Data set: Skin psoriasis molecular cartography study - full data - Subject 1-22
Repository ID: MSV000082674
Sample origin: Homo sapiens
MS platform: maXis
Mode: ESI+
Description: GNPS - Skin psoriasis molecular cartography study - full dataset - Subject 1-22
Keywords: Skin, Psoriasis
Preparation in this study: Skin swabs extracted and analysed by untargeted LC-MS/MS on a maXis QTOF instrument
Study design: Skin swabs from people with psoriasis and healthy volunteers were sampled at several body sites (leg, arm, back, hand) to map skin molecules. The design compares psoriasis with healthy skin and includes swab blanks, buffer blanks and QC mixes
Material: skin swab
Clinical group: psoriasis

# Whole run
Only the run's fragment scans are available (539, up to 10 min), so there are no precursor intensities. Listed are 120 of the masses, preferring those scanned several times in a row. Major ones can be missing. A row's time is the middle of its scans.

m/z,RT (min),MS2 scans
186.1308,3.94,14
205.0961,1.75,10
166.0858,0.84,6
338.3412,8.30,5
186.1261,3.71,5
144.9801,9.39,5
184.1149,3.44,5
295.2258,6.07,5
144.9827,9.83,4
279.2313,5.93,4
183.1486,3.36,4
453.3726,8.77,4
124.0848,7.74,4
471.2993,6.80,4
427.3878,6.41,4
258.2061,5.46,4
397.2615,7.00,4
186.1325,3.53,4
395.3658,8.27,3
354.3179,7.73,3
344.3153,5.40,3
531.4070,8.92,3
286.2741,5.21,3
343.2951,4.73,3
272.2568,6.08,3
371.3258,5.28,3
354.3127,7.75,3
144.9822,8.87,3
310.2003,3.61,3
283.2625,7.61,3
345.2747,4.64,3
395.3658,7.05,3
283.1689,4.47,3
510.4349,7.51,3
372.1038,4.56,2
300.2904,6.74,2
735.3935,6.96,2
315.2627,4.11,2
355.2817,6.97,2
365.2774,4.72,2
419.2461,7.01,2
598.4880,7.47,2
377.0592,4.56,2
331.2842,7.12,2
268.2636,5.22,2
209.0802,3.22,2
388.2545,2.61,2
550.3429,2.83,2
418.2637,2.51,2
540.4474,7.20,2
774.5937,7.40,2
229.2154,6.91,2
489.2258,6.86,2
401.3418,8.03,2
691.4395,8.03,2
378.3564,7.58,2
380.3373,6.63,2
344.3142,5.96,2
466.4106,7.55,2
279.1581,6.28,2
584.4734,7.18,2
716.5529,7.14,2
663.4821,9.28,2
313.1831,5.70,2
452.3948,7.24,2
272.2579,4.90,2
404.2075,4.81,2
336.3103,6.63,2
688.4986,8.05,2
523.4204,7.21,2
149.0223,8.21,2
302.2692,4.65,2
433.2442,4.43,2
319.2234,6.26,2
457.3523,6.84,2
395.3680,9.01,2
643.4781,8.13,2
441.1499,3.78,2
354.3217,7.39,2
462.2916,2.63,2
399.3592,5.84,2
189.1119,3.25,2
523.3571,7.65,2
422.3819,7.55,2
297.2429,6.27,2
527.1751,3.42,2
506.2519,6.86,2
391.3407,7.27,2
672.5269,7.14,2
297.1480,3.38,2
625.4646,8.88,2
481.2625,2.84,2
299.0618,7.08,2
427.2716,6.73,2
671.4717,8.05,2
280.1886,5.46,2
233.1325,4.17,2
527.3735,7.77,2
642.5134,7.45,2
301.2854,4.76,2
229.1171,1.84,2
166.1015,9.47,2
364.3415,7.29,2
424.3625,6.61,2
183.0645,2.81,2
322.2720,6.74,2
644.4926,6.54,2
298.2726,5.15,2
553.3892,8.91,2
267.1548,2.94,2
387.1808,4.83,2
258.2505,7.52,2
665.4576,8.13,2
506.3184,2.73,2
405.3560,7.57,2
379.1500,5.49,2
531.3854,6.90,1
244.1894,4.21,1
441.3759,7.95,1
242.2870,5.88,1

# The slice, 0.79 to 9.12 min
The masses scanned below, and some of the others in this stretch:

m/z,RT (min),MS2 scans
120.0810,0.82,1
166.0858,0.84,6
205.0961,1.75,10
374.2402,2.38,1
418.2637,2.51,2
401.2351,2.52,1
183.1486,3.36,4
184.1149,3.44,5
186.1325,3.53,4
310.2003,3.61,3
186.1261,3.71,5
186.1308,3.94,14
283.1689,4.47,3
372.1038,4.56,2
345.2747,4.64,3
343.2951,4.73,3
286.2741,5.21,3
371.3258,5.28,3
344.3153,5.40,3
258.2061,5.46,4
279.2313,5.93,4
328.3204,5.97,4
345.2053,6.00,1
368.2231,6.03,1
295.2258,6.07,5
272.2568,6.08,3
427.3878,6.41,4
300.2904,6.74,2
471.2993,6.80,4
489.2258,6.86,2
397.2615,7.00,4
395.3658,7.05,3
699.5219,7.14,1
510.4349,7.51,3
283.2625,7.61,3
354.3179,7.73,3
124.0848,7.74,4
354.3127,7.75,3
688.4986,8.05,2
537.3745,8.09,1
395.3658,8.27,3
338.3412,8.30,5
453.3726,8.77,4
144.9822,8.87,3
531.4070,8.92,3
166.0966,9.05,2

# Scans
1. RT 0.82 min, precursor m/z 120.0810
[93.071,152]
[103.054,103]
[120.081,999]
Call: The ion is C8H10N+. Possibly formed in the source.

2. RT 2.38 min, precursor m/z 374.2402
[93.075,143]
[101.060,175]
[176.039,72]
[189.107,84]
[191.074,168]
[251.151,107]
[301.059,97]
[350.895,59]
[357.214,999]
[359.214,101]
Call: Mass differences fit NH3 to 357.214. Likely formula C15H32O9 ([M+NH4]+, ion C15H36NO9+). Class: Glycerolipids. A better scan would help confirm this.
Chance of each structure for C15H32O9 [M+NH4]+:
  OCCOCCOCCOCCOCC(O)COCCOCCO (in silico), p=5%
  1,3-bis[2-[2-(2-hydroxyethoxy)ethoxy]ethoxy]propan-2-ol, OCCOCCOCCOCC(O)COCCOCCOCCO, p=5%
  OCCOCCOCCOCCOCCOCC(O)COCCO (in silico), p=3%
  something else, p=87%

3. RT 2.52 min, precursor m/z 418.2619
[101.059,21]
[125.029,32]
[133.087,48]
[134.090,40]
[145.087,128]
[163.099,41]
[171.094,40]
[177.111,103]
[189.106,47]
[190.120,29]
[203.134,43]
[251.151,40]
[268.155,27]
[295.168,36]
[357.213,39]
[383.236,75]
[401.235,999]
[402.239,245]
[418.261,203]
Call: Mass differences fit NH3 to 401.235. Likely formula C17H36O10 ([M+NH4]+, ion C17H40NO10+). Class: Glycerolipids.
Chance of each structure for C17H36O10 [M+NH4]+:
  OCCOCCOCCOCCOCC(O)COCCOCCOCCO (in silico), p=6%
  OCCOCCOCCOCCOCCOCC(O)COCCOCCO (in silico), p=5%
  something else, p=89%

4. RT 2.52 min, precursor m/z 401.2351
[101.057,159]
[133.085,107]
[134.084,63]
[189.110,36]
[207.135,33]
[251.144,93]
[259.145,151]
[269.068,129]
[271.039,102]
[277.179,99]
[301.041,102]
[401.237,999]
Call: Appears at about the same time as scan 3, and together they fit one molecule, C17H36O10, as [M+NH4]+ there and [M+H]+ here. So this ion is probably C17H37O10+.

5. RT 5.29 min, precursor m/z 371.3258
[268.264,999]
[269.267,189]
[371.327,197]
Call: The ion is C21H43N2O3+.

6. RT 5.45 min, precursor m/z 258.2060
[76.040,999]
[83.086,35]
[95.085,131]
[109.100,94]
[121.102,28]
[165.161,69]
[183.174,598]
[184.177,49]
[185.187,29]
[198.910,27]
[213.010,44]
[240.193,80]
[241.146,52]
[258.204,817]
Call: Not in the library, but it fragments like N-palmitoylglycine (CCCCCCCCCCCCCCCC(=O)NCC(=O)O) offset by -56.0626 = -C4H8. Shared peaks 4, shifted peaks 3. That gives C14H27NO3 ([M+H]+). Most simply C4H8 fewer (shorter chain), position undetermined. Treat the relationship as a lead only.

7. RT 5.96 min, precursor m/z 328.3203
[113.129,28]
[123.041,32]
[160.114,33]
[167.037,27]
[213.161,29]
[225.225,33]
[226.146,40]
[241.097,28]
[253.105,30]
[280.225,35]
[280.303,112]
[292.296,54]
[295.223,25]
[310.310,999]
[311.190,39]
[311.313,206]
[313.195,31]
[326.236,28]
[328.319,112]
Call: The ion is C20H42NO2+.
Chance of each structure for C20H41NO2 [M+H]+:
  N,N-Dimethylsphingosine, CCCCCCCCCCCCCC=CC(O)C(CO)N(C)C, p=17%
  2-(methylamino)nonadec-4-ene-1,3-diol, CCCCCCCCCCCCCCC=CC(O)C(CO)NC, p=4%
  NAE 18:0, CCCCCCCCCCCCCCCCCC(=O)NCCO, p=4%
  something else, p=75%

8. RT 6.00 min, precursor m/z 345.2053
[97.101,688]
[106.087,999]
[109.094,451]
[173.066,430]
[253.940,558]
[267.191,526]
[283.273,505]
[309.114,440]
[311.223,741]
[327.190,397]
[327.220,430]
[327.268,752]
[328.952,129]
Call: Low-mass fragments fit 106.087 C4H12NO2+, 97.101 C7H13+.

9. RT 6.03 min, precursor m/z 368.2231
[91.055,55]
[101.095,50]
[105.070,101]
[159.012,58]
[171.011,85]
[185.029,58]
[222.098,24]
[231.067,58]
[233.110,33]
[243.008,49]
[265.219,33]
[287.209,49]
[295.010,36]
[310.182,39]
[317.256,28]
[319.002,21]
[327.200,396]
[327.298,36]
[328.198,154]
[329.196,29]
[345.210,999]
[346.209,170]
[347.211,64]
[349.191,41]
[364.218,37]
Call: Low-mass fragments fit 105.070 C8H9+, 91.055 C7H7+.

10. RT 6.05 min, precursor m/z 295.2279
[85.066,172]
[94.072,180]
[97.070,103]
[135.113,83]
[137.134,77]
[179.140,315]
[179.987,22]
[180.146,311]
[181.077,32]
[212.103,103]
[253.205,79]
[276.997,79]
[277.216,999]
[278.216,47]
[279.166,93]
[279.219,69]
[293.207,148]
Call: Likely formula C18H30O3 ([M+H]+, ion C18H31O3+).

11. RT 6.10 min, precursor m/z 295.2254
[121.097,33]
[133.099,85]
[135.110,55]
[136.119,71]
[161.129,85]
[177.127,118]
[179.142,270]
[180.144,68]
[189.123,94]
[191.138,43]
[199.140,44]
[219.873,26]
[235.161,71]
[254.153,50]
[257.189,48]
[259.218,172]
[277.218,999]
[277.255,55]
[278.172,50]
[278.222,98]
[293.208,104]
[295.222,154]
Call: The ion is C18H31O3+. Class: Fatty Acyls.

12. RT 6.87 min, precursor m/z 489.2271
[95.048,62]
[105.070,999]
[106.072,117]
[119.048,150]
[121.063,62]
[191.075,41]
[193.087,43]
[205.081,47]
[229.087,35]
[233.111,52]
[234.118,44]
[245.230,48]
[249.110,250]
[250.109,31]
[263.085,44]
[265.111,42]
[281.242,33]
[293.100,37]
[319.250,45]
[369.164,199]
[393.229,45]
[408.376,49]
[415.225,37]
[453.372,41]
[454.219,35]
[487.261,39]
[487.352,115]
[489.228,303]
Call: The ion is C30H33O6+. This ion alone may not settle the call.

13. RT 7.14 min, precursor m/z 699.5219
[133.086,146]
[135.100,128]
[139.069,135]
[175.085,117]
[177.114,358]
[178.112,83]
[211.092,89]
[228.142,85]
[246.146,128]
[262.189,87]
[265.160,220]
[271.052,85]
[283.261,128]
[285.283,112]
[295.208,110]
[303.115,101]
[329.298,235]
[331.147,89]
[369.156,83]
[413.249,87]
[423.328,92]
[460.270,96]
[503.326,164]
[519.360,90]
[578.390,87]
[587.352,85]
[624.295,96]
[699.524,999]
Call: Ion formula probably C36H75O12+. This ion alone may not settle the call.

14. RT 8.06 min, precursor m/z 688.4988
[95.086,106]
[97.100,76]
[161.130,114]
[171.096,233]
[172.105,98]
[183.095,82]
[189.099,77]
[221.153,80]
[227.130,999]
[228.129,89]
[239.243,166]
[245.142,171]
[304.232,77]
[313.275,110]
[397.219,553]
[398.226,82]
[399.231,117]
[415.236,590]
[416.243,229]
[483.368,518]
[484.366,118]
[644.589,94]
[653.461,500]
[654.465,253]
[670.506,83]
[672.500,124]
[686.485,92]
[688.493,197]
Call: The ion is C37H70NO10+. Class: Glycerolipids.

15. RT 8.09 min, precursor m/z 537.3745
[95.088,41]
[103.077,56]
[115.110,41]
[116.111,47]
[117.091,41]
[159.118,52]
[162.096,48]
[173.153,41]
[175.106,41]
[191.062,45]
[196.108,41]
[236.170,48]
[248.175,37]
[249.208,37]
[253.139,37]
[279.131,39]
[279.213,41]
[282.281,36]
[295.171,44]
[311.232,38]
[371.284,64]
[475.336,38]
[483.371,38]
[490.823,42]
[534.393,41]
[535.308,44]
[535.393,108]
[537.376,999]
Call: Ion formula probably C29H54NaO7+. This ion alone may not settle the call.

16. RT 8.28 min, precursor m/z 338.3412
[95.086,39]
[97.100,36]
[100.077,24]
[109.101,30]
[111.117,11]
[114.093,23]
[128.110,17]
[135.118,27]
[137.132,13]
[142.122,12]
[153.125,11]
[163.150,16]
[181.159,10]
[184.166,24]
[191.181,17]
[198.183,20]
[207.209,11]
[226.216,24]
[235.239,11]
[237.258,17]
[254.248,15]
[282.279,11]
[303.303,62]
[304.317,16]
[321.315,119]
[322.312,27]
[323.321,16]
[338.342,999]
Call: The ion is C22H44NO+.

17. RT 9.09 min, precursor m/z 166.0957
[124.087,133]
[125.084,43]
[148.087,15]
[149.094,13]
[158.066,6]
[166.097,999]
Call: Likely formula C8H11N3O ([M+H]+, ion C8H12N3O+).
Chance of each structure for C8H11N3O [M+H]+:
  N-(4,6-dimethylpyrimidin-2-yl)acetamide, CC(=O)Nc1nc(C)cc(C)n1, p=35%
  N-(2,4-diaminophenyl)acetamide, CC(=O)Nc1ccc(N)cc1N, p=5%
  something else, p=60%

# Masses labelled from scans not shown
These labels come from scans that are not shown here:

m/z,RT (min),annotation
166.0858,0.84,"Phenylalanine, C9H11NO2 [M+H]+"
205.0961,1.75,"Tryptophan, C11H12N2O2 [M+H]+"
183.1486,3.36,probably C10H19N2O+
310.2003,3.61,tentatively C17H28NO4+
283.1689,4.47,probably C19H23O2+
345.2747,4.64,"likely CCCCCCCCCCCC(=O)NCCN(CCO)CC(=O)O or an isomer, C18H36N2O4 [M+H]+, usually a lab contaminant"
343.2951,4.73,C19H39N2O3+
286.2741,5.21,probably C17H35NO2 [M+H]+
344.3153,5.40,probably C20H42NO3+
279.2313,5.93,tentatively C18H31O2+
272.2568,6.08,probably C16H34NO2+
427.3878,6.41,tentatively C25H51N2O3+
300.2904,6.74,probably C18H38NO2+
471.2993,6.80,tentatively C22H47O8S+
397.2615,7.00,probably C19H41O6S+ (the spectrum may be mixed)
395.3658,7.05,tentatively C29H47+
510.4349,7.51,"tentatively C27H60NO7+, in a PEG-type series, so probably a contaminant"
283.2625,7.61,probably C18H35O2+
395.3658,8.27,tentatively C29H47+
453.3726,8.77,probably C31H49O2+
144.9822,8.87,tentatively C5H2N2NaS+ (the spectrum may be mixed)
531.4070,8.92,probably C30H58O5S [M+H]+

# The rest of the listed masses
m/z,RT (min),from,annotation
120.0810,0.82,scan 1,C8H10N+
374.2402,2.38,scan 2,"probably C15H32O9 [M+NH4]+, in a PEG-type series, so probably a contaminant"
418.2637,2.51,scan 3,"probably C17H36O10 [M+NH4]+, in a PEG-type series, so probably a contaminant"
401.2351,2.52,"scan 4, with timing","probably [M+H]+ of the molecule that gives 418.2637 (C17H36O10), in a PEG-type series, so probably a contaminant"
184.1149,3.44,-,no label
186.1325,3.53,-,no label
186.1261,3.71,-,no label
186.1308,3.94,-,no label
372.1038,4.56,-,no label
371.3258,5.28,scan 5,C21H43N2O3+
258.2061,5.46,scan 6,probably C14H27NO3 [M+H]+
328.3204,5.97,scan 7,C20H42NO2+
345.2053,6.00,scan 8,no label
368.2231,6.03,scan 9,no label
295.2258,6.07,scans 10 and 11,probably C18H30O3 [M+H]+
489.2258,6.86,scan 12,probably C30H33O6+
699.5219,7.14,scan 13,tentatively C36H75O12+
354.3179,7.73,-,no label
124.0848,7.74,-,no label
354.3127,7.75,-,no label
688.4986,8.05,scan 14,C37H70NO10+
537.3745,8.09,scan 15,tentatively C29H54NaO7+
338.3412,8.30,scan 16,C22H44NO+
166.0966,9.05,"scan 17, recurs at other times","probably C8H11N3O [M+H]+ (perhaps background, or a peak's tail)"

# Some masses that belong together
- At 2.51 min, 2 masses probably come from one molecule, C17H36O10, in a PEG-type series, so probably a contaminant: 418.2637 [M+NH4]+ and 401.2351 [M+H]+.